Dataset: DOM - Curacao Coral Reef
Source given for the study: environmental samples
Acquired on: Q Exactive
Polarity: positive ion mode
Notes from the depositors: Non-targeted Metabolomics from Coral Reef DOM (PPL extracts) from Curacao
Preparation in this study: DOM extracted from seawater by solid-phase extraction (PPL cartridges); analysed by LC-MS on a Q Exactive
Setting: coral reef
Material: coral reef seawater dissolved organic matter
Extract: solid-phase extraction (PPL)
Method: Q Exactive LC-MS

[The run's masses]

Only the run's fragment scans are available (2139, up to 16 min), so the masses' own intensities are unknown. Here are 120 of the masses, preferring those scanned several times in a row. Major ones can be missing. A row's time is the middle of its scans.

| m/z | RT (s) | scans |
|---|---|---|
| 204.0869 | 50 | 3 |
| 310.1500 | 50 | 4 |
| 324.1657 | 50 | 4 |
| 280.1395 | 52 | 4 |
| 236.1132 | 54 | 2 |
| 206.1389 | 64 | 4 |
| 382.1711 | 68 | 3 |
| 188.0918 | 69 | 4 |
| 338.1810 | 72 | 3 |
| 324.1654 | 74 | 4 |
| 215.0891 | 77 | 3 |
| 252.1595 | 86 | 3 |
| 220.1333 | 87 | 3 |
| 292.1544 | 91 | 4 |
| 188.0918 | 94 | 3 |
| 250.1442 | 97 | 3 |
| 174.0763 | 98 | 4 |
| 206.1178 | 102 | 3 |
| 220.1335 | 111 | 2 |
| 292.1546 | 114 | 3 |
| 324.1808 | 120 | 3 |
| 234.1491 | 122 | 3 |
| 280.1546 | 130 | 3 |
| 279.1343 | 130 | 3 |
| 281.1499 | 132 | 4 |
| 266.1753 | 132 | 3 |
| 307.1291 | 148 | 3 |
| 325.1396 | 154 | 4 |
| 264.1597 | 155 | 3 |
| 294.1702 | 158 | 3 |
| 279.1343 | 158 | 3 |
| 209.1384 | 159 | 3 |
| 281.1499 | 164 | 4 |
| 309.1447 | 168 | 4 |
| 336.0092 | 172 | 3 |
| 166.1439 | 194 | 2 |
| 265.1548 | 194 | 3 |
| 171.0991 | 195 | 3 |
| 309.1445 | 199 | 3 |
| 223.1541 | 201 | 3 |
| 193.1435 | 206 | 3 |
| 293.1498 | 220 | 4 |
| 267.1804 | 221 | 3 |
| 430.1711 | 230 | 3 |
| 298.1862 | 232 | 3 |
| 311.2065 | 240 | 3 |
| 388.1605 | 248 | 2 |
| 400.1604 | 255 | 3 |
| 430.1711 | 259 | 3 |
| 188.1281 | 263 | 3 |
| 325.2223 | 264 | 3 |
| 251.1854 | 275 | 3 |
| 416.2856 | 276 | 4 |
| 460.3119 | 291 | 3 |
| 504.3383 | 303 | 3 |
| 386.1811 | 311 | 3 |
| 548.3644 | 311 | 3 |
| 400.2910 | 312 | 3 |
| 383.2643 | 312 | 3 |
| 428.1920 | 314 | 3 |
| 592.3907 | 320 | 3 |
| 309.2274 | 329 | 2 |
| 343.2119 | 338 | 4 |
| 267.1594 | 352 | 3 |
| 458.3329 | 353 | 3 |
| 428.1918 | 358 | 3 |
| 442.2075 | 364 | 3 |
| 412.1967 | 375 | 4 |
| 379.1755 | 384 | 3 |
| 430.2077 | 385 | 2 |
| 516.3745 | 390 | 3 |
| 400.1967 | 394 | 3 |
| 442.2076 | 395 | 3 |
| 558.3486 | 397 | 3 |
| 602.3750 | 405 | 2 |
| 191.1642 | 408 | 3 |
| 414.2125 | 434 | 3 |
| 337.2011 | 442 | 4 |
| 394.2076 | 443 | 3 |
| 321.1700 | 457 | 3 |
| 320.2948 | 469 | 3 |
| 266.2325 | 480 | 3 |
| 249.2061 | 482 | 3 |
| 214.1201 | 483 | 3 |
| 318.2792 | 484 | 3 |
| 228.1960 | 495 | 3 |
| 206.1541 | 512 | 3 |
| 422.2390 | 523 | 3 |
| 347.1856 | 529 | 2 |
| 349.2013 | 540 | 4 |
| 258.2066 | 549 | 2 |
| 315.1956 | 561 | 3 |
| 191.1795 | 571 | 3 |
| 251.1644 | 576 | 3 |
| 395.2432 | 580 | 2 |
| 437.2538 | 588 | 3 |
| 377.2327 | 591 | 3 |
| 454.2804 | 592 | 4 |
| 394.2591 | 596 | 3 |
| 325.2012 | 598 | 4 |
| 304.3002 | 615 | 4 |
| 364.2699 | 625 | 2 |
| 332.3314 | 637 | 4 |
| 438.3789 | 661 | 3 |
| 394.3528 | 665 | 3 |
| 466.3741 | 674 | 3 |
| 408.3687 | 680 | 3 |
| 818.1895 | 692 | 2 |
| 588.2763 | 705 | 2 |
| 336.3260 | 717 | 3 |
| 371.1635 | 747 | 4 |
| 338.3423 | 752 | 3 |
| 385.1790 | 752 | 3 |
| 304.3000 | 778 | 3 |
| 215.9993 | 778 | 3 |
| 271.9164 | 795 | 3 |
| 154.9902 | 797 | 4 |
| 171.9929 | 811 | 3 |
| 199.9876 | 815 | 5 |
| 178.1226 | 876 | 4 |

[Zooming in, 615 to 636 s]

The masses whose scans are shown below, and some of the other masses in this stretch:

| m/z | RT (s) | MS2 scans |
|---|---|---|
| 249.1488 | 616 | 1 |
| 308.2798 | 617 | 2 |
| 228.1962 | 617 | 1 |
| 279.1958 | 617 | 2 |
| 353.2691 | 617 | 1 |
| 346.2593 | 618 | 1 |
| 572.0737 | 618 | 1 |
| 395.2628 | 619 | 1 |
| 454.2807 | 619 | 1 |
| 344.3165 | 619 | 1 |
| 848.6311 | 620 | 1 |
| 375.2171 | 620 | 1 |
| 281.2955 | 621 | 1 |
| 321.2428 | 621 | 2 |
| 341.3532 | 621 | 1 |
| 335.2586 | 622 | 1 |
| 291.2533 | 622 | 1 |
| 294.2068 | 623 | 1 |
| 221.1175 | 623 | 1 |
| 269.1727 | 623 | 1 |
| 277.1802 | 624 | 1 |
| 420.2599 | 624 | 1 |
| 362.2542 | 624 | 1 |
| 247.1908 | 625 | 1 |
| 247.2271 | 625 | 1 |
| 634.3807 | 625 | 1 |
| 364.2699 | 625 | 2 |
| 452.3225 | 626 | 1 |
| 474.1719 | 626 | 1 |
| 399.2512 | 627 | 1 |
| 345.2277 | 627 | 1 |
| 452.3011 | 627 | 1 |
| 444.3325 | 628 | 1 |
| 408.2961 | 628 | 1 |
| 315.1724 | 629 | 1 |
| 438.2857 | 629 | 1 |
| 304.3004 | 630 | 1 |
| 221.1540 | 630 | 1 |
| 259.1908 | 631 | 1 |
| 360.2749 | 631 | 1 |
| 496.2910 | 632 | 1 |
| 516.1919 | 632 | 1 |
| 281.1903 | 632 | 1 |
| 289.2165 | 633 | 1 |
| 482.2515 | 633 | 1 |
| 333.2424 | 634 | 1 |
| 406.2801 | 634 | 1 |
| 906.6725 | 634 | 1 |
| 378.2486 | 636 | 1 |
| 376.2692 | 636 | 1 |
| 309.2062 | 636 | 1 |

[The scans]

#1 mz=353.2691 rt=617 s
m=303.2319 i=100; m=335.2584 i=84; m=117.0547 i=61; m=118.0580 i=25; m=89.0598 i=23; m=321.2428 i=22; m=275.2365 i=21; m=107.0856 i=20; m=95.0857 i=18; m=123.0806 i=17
Ion formula C21H37O4+; adduct and structure open. Estimated probability 1.00.
Peak assignments: 95.0857 C7H11+; 107.0856 C8H11+; 117.0547 C5H9O3+; 123.0806 C8H11O+; 275.2365 C19H31O+ (C2H6O3 lost); 303.2319 C20H31O2+; 321.2428 C20H33O3+ (CH4O lost); 335.2584 C21H35O3+ (H2O lost)

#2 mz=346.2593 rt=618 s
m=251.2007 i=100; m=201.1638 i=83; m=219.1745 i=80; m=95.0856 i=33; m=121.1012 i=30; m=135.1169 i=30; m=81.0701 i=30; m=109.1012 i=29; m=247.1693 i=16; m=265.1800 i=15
Likely formula C18H32O5 ([M+NH4]+, ion C18H36NO5+). Estimated probability 0.99.
Peak assignments: 81.0701 C6H9+; 95.0856 C7H11+; 109.1012 C8H13+; 121.1012 C9H13+; 135.1169 C10H15+; 201.1638 C15H21+; 219.1745 C15H23O+; 247.1693 C16H23O2+; 251.2007 C16H27O2+; 265.1800 C16H25O3+

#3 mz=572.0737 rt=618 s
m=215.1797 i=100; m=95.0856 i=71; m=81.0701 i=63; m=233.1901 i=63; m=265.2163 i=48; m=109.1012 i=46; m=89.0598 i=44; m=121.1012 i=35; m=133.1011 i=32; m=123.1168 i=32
By mass alone: 133.1011 C10H13+, 123.1168 C9H15+, 121.1012 C9H13+, 109.1012 C8H13+, 95.0856 C7H11+, 89.0598 C4H9O2+, 81.0701 C6H9+. Often a marker: 89.0598 (polyethylene glycol unit); isomers are possible. Formula: undetermined. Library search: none.

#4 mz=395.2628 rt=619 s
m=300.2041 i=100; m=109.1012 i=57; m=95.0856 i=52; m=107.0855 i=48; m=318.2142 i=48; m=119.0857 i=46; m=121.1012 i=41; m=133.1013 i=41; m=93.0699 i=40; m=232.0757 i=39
By mass alone: 133.1013 C10H13+, 121.1012 C9H13+, 119.0857 C9H11+, 109.1012 C8H13+, 107.0855 C8H11+, 95.0856 C7H11+, 93.0699 C7H9+. Formula: undetermined. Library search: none.

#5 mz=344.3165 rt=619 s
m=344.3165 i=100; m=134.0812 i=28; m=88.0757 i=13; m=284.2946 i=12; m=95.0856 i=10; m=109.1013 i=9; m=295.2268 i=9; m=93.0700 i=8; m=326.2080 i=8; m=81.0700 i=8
Tentative composition C20H42NO3+. Estimated probability 0.74.
Peak assignments: 81.0700 C6H9+; 88.0757 C4H10NO+; 93.0700 C7H9+; 95.0856 C7H11+; 109.1013 C8H13+; 134.0812 C5H12NO3+; 284.2946 C18H38NO+ (C2H4O2 lost); 344.3165 precursor

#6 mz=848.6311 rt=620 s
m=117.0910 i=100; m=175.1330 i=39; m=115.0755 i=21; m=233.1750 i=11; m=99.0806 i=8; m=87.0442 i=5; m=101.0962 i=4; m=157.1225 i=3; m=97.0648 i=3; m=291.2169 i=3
Likely CC(O)COC(C)COC(C)COC(C)COC(C)COC(C)COC(C)COC(C)COC(C)COC(C)COC(C)COC(C)COC(C)COC(C)CO (C42H86O15, [M+NH4]+). Estimated probability 0.78.
Peak assignments: 87.0442 C4H7O2+; 99.0806 C6H11O+; 101.0962 C6H13O+; 115.0755 C6H11O2+; 117.0910 C6H13O2+; 175.1330 C9H19O3+; 233.1750 C12H25O4+
Possible structures for C42H86O15 [M+NH4]+ (probability): 0.78 CC(O)COC(C)COC(C)COC(C)COC(C)COC(C)COC(C)COC(C)COC(C)COC(C)COC(C)COC(C)COC(C)COC(C)CO; 0.22 something else

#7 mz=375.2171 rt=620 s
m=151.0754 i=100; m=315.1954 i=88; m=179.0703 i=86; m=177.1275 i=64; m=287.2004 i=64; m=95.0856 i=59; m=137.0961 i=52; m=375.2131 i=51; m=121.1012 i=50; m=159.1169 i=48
Ion formula C22H31O5+; adduct and structure open. Estimated probability 1.00.
Peak assignments: 95.0856 C7H11+; 121.1012 C9H13+; 137.0961 C9H13O+; 151.0754 C9H11O2+; 159.1169 C12H15+; 177.1275 C12H17O+; 179.0703 C10H11O3+; 287.2004 C19H27O2+ (C3H4O3 lost); 315.1954 C20H27O3+ (C2H4O2 lost); 375.2131 precursor

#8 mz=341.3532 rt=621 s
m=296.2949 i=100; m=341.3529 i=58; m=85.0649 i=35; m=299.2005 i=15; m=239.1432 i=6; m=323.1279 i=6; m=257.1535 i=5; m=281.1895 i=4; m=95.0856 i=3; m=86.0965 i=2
Losses from the precursor: C2H7N to 296.2949. By mass alone: 85.0649 C5H9O+. Tentative formulas, best first: C21H45N2O+ 0.28. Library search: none.

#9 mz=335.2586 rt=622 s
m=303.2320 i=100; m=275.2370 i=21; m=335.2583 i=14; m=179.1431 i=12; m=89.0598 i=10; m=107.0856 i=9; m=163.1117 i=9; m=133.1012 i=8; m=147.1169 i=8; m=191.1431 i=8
Likely formula C21H34O3 ([M+H]+, ion C21H35O3+). Estimated probability 0.89.
Peak assignments: 107.0856 C8H11+; 133.1012 C10H13+; 147.1169 C11H15+; 163.1117 C11H15O+; 179.1431 C12H19O+; 191.1431 C13H19O+; 275.2370 C19H31O+ (C2H4O2 lost); 303.2320 C20H31O2+ (CH4O lost); 335.2583 precursor

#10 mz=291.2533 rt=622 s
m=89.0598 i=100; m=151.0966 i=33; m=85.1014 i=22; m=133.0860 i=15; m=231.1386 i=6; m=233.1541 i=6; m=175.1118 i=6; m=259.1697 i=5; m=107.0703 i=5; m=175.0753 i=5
Likely formula C16H34O4 ([M+H]+, ion C16H35O4+). Estimated probability 0.94.
Peak assignments: 85.1014 C6H13+; 107.0703 C4H11O3+; 151.0966 C6H15O4+

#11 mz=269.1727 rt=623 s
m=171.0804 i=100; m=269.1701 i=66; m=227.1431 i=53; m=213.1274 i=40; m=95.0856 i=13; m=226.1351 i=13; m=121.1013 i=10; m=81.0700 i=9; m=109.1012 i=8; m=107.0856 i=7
Formula: undetermined. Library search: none.

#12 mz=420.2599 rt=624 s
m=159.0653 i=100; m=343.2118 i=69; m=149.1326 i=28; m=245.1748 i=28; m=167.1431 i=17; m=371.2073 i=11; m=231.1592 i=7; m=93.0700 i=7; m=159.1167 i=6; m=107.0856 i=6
Likely formula C20H34O8 ([M+NH4]+, ion C20H38NO8+). Estimated probability 1.00.
Peak assignments: 93.0700 C7H9+; 107.0856 C8H11+; 149.1326 C11H17+; 159.0653 C7H11O4+; 159.1167 C12H15+; 167.1431 C11H19O+; 231.1592 C12H23O4+; 245.1748 C13H25O4+; 343.2118 C18H31O6+ (C2H7NO2 lost); 371.2073 C19H31O7+

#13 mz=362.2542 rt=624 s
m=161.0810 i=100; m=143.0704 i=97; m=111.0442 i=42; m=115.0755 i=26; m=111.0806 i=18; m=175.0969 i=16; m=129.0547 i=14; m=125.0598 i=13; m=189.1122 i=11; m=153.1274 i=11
Likely formula C18H32O6 ([M+NH4]+, ion C18H36NO6+). Estimated probability 0.87.
Peak assignments: 111.0442 C6H7O2+; 111.0806 C7H11O+; 115.0755 C6H11O2+; 125.0598 C7H9O2+; 129.0547 C6H9O3+; 143.0704 C7H11O3+; 153.1274 C10H17O+; 161.0810 C7H13O4+; 175.0969 C8H15O4+; 189.1122 C9H17O4+

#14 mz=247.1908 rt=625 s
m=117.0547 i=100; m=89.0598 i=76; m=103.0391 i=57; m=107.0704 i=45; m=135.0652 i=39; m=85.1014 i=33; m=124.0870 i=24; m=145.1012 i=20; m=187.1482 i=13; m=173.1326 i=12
Tentative composition C13H27O4+. A better scan would help confirm this. Estimated probability 0.77.
Peak assignments: 85.1014 C6H13+; 89.0598 C4H9O2+; 103.0391 C4H7O3+; 107.0704 C4H11O3+; 117.0547 C5H9O3+; 135.0652 C5H11O4+; 145.1012 C11H13+

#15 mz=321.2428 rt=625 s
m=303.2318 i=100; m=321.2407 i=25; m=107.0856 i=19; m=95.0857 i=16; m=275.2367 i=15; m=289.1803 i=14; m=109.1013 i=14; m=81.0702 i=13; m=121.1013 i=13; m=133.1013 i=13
Tentatively 12,15-Epoxy-13,14-dimethyloctadeca-12,14,16-trienoic acid, CC=Cc1oc(CCCCCCCCCCC(=O)O)c(C)c1C or a related isomer (C20H32O3, [M+H]+). Estimated probability 0.56.
Peak assignments: 81.0702 C6H9+; 95.0857 C7H11+; 107.0856 C8H11+; 109.1013 C8H13+; 121.1013 C9H13+; 133.1013 C10H13+; 275.2367 C19H31O+ (CH2O2 lost); 303.2318 C20H31O2+ (H2O lost); 321.2407 precursor

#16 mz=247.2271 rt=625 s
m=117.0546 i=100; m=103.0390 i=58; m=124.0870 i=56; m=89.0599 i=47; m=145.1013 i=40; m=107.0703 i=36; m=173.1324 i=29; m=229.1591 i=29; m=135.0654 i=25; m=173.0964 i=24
Likely formula C14H30O3 ([M+H]+, ion C14H31O3+).

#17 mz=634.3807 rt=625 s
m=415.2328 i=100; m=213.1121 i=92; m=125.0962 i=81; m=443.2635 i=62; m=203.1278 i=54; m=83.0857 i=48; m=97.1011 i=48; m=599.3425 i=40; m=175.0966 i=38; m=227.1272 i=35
Likely formula C31H52O12 ([M+NH4]+, ion C31H56NO12+). Estimated probability 1.00.
Peak assignments: 83.0857 C6H11+; 97.1011 C7H13+; 125.0962 C8H13O+; 175.0966 C8H15O4+; 203.1278 C10H19O4+; 213.1121 C11H17O4+; 227.1272 C12H19O4+; 415.2328 C21H35O8+; 443.2635 C23H39O8+; 599.3425 C31H51O11+ (H2O + NH3 lost)

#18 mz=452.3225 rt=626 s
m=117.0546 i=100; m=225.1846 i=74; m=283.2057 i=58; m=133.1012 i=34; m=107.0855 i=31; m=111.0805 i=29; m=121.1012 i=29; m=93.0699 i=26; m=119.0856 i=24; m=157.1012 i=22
Likely formula C22H42O8 ([M+NH4]+, ion C22H46NO8+). A better scan would help confirm this. Estimated probability 0.86.
Peak assignments: 93.0699 C7H9+; 107.0855 C8H11+; 111.0805 C7H11O+; 117.0546 C5H9O3+; 119.0856 C9H11+; 121.1012 C9H13+; 133.1012 C10H13+; 157.1012 C12H13+; 225.1846 C14H25O2+

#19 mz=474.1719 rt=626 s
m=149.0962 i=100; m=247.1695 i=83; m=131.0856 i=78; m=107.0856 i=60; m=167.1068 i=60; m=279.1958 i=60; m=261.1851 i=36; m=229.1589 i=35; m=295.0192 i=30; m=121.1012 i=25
Tentative formulas, best first: C19H28N3O11+ 0.68. Top candidate: [M+H]+ of C19H27N3O11. Assuming C19H28N3O11+: assigned ions: 279.1958 C17H27O3+, 261.1851 C17H25O2+, 247.1695 C16H23O2+, 229.1589 C16H21O+, 167.1068 C10H15O2+, 149.0962 C10H13O+, 131.0856 C10H11+, 121.1012 C9H13+, 107.0856 C8H11+. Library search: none.

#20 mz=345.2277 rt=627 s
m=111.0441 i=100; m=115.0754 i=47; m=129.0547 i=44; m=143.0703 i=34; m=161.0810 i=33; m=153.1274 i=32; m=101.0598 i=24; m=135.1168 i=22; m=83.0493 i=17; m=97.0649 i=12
Elutes with scan 13, and the two masses fit one molecule, C18H32O6, as [M+NH4]+ there and [M+H]+ here. So this ion is probably C18H33O6+.
Peak assignments: 83.0493 C5H7O+; 97.0649 C6H9O+; 101.0598 C5H9O2+; 111.0441 C6H7O2+; 115.0754 C6H11O2+; 129.0547 C6H9O3+; 135.1168 C10H15+; 143.0703 C7H11O3+; 153.1274 C10H17O+; 161.0810 C7H13O4+

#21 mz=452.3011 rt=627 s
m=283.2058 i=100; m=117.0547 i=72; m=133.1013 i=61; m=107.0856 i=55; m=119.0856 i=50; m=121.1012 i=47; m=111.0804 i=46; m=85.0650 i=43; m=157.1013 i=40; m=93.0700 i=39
Likely formula C25H38O6 ([M+NH4]+, ion C25H42NO6+). Estimated probability 0.94.
Peak assignments: 85.0650 C5H9O+; 93.0700 C7H9+; 107.0856 C8H11+; 111.0804 C7H11O+; 117.0547 C5H9O3+; 119.0856 C9H11+; 121.1012 C9H13+; 133.1013 C10H13+; 157.1013 C12H13+

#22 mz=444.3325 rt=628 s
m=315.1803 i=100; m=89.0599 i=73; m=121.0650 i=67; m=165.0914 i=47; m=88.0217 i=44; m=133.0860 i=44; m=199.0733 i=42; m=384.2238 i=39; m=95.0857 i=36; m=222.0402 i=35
Likely CC(C)(C)CC(C)(C)c1ccc(OCCOCCOCCOCCOCCO)cc1 (C24H42O6, [M+NH4]+). A better scan would help confirm this. Estimated probability 0.71.
Peak assignments: 95.0857 C7H11+; 121.0650 C8H9O+; 165.0914 C10H13O2+; 315.1803 C16H27O6+
Possible structures for C24H42O6 [M+NH4]+ (probability): 0.71 CC(C)(C)CC(C)(C)c1ccc(OCCOCCOCCOCCOCCO)cc1; 0.29 something else

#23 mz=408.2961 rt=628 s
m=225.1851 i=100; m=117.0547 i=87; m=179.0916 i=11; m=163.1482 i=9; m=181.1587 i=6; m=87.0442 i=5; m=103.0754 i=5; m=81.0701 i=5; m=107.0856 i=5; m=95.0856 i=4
By mass alone: 163.1482 C12H19+, 117.0547 C5H9O3+, 103.0754 C5H11O2+, 87.0442 C4H7O2+, 81.0701 C6H9+. Tentative formulas, best first: C20H42NO7+ 0.44. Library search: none.

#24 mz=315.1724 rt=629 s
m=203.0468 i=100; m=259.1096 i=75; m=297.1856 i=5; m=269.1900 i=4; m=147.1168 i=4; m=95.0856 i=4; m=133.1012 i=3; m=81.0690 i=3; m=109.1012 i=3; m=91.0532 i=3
Likely formula C16H27O4P ([M+H]+, ion C16H28O4P+). Estimated probability 0.94. Class: Organic phosphoric acids and derivatives.
Peak assignments: 203.0468 C8H12O4P+; 259.1096 C12H20O4P+ (C4H8 lost)
Possible structures for C16H27O4P [M+H]+ (probability): 0.19 COP(=O)(OC)Oc1ccc(C(C)(C)C)cc1C(C)(C)C (in silico); 0.81 something else

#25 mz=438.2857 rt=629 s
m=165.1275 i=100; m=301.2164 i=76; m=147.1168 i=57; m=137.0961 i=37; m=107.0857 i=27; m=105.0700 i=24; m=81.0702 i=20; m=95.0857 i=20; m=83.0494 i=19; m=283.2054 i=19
Likely formula C24H36O6 ([M+NH4]+, ion C24H40NO6+). Estimated probability 0.99. Class: Prenol lipids.
Peak assignments: 81.0702 C6H9+; 83.0494 C5H7O+; 95.0857 C7H11+; 105.0700 C8H9+; 107.0857 C8H11+; 137.0961 C9H13O+; 147.1168 C11H15+; 165.1275 C11H17O+; 301.2164 C20H29O2+

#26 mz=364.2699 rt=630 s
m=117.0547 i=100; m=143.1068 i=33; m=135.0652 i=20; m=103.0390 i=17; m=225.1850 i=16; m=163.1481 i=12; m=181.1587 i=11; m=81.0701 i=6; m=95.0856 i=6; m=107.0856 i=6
Likely formula C18H34O6 ([M+NH4]+, ion C18H38NO6+). Estimated probability 0.97.
Peak assignments: 81.0701 C6H9+; 95.0856 C7H11+; 103.0390 C4H7O3+; 107.0856 C8H11+; 117.0547 C5H9O3+; 135.0652 C5H11O4+; 143.1068 C8H15O2+; 163.1481 C12H19+; 181.1587 C12H21O+

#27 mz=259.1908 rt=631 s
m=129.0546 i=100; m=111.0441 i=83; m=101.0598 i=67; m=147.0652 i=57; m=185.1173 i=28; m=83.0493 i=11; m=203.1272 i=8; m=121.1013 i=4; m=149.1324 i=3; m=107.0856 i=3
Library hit: dibutyladipate; C14H26O4; [M+H]+; CCCCOC(=O)CCCCC(=O)OCCCC.
Peak assignments: 83.0493 C5H7O+; 101.0598 C5H9O2+; 111.0441 C6H7O2+; 129.0546 C6H9O3+; 147.0652 C6H11O4+; 185.1173 C10H17O3+ (C4H10O lost); 203.1272 C10H19O4+ (C4H8 lost)

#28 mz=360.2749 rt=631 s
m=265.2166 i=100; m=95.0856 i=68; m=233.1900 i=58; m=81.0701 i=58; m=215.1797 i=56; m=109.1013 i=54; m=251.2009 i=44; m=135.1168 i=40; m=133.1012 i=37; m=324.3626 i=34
Likely formula C19H34O5 ([M+NH4]+, ion C19H38NO5+). Estimated probability 0.94.
Peak assignments: 81.0701 C6H9+; 95.0856 C7H11+; 109.1013 C8H13+; 133.1012 C10H13+; 135.1168 C10H15+; 215.1797 C16H23+; 233.1900 C16H25O+; 251.2009 C16H27O2+; 265.2166 C17H29O2+

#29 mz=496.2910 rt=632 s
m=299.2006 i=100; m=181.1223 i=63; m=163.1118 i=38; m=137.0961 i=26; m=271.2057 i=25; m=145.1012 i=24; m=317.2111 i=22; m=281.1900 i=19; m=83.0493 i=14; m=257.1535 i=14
Likely formula C26H38O8 ([M+NH4]+, ion C26H42NO8+). Estimated probability 0.99.
Peak assignments: 83.0493 C5H7O+; 137.0961 C9H13O+; 145.1012 C11H13+; 163.1118 C11H15O+; 181.1223 C11H17O2+; 257.1535 C17H21O2+; 271.2057 C19H27O+; 299.2006 C20H27O2+; 317.2111 C20H29O3+

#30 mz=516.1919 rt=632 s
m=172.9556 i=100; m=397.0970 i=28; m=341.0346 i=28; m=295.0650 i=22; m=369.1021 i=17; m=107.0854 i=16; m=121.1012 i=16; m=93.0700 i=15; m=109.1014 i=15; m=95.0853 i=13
Tentative composition C25H36Cl2NO6+. Estimated probability 0.56.
Peak assignments: 93.0700 C7H9+; 95.0853 C7H11+; 107.0854 C8H11+; 109.1014 C8H13+; 121.1012 C9H13+; 172.9556 C7H3Cl2O+; 295.0650 C16H17Cl2O+; 341.0346 C16H15Cl2O4+; 369.1021 C19H23Cl2O3+; 397.0970 C20H23Cl2O4+

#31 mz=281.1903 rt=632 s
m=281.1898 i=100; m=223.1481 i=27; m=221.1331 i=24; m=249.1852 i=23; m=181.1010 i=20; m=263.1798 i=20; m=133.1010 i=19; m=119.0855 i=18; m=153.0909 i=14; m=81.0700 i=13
Ion formula C20H25O+; adduct and structure open. Estimated probability 0.99.
Peak assignments: 81.0700 C6H9+; 119.0855 C9H11+; 133.1010 C10H13+; 181.1010 C14H13+; 221.1331 C17H17+ (C3H8O lost); 223.1481 C17H19+ (C3H6O lost); 263.1798 C20H23+ (H2O lost); 281.1898 precursor

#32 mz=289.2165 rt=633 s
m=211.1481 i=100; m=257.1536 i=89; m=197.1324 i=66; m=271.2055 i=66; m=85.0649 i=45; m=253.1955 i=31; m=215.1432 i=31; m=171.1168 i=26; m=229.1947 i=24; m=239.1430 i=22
Losses from the precursor: H2O to 271.2055, 2 H2O to 253.1955, C2H4O2 to 229.1947. By mass alone: 171.1168 C13H15+, 85.0649 C5H9O+. Formula: undetermined. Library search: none.

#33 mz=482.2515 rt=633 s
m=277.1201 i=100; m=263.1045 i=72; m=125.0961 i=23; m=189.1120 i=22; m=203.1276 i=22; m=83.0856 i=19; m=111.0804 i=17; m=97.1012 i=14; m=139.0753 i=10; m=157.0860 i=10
Tentative composition C22H41ClNO8+. Estimated probability 0.53.
Peak assignments: 83.0856 C6H11+; 97.1012 C7H13+; 111.0804 C7H11O+; 125.0961 C8H13O+; 139.0753 C8H11O2+; 157.0860 C8H13O3+; 189.1120 C9H17O4+; 203.1276 C10H19O4+; 263.1045 C12H20ClO4+; 277.1201 C13H22ClO4+

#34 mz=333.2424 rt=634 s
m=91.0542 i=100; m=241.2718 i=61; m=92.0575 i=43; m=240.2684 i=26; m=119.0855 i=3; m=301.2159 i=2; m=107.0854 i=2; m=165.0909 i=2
Ion formula C21H33O3+; adduct and structure open. A better scan would help confirm this.

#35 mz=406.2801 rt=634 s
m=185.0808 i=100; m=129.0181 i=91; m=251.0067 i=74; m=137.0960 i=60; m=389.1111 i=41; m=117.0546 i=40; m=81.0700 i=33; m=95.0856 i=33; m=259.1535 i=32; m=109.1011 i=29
Likely formula C20H36O7 ([M+NH4]+, ion C20H40NO7+). Estimated probability 0.95.
Peak assignments: 81.0700 C6H9+; 95.0856 C7H11+; 109.1011 C8H13+; 117.0546 C5H9O3+; 129.0181 C5H5O4+; 137.0960 C9H13O+; 185.0808 C9H13O4+; 259.1535 C13H23O5+

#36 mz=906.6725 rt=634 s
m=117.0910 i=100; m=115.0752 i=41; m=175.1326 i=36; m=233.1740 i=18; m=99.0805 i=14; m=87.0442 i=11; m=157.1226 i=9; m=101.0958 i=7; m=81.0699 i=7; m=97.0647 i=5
Likely CC(O)COC(C)COC(C)COC(C)COC(C)COC(C)COC(C)COC(C)COC(C)COC(C)COC(C)COC(C)COC(C)COC(C)COC(C)CO (C45H92O16, [M+NH4]+). Estimated probability 0.77.
Peak assignments: 81.0699 C6H9+; 87.0442 C4H7O2+; 97.0647 C6H9O+; 99.0805 C6H11O+; 101.0958 C6H13O+; 115.0752 C6H11O2+; 117.0910 C6H13O2+; 157.1226 C9H17O2+; 175.1326 C9H19O3+; 233.1740 C12H25O4+
Possible structures for C45H92O16 [M+NH4]+ (probability): 0.77 CC(O)COC(C)COC(C)COC(C)COC(C)COC(C)COC(C)COC(C)COC(C)COC(C)COC(C)COC(C)COC(C)COC(C)COC(C)CO; 0.23 something else

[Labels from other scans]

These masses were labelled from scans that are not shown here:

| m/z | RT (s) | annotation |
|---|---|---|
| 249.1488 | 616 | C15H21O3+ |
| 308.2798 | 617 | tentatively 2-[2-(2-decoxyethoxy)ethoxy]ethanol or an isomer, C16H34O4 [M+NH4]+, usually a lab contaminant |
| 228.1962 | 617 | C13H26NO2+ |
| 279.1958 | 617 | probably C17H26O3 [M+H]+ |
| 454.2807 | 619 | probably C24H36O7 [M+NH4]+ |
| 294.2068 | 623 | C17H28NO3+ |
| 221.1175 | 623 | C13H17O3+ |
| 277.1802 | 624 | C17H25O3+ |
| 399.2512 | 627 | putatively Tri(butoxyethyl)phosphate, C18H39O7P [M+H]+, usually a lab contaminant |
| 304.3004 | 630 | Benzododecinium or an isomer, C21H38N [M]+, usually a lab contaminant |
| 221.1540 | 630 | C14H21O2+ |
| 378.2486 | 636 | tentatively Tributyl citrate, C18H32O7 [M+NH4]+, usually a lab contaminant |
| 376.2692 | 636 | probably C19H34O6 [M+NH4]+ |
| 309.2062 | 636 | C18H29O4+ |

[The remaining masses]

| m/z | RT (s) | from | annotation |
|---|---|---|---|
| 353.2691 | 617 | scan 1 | C21H37O4+ |
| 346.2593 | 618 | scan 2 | probably C18H32O5 [M+NH4]+ |
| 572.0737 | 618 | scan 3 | unknown |
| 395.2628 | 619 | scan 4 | unknown |
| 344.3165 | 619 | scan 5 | tentatively C20H42NO3+ |
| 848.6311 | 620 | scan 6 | likely CC(O)COC(C)COC(C)COC(C)COC(C)COC(C)COC(C)COC(C)COC(C)COC(C)COC(C)COC(C)COC(C)COC(C)CO, C42H86O15 [M+NH4]+, usually a lab contaminant |
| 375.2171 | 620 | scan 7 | C22H31O5+ |
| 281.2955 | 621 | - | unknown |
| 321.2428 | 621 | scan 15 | tentatively 12,15-Epoxy-13,14-dimethyloctadeca-12,14,16-trienoic acid or an isomer, C20H32O3 [M+H]+ |
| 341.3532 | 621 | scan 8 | unknown |
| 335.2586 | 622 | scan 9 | probably C21H34O3 [M+H]+ |
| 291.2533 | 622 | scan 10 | probably C16H34O4 [M+H]+ |
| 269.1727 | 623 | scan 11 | unknown |
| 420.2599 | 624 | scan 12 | probably C20H34O8 [M+NH4]+ |
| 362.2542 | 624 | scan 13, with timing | probably [M+NH4]+ of the molecule that gives 345.2277 (C18H32O6) |
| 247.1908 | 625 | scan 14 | tentatively C13H27O4+ |
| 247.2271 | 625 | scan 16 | probably C14H30O3 [M+H]+ |
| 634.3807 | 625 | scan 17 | probably C31H52O12 [M+NH4]+ |
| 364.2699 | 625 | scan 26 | probably C18H34O6 [M+NH4]+ |
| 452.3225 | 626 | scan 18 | probably C22H42O8 [M+NH4]+ |
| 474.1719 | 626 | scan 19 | unknown |
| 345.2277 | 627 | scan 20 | probably C18H32O6 [M+H]+ |
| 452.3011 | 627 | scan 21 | probably C25H38O6 [M+NH4]+ |
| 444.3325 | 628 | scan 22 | likely CC(C)(C)CC(C)(C)c1ccc(OCCOCCOCCOCCOCCO)cc1, C24H42O6 [M+NH4]+, usually a lab contaminant |
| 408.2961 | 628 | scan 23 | unknown |
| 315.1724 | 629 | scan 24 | probably C16H27O4P [M+H]+ |
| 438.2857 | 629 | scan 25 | probably C24H36O6 [M+NH4]+ |
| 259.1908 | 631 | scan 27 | putatively dibutyladipate, C14H26O4 [M+H]+, usually a lab contaminant |
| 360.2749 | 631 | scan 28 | probably C19H34O5 [M+NH4]+ |
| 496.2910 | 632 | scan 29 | probably C26H38O8 [M+NH4]+ |
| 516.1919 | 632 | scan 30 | tentatively C25H36Cl2NO6+ |
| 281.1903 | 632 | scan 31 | C20H25O+ |
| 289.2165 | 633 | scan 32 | unknown |
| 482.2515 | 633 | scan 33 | tentatively C22H41ClNO8+ |
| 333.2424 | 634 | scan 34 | probably C21H33O3+ |
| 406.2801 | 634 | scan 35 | probably C20H36O7 [M+NH4]+ |
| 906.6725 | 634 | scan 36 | likely CC(O)COC(C)COC(C)COC(C)COC(C)COC(C)COC(C)COC(C)COC(C)COC(C)COC(C)COC(C)COC(C)COC(C)COC(C)CO, C45H92O16 [M+NH4]+, usually a lab contaminant |

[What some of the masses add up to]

- At 627 s, 2 masses probably come from one molecule, C18H32O6: 345.2277 [M+H]+ and 362.2542 [M+NH4]+.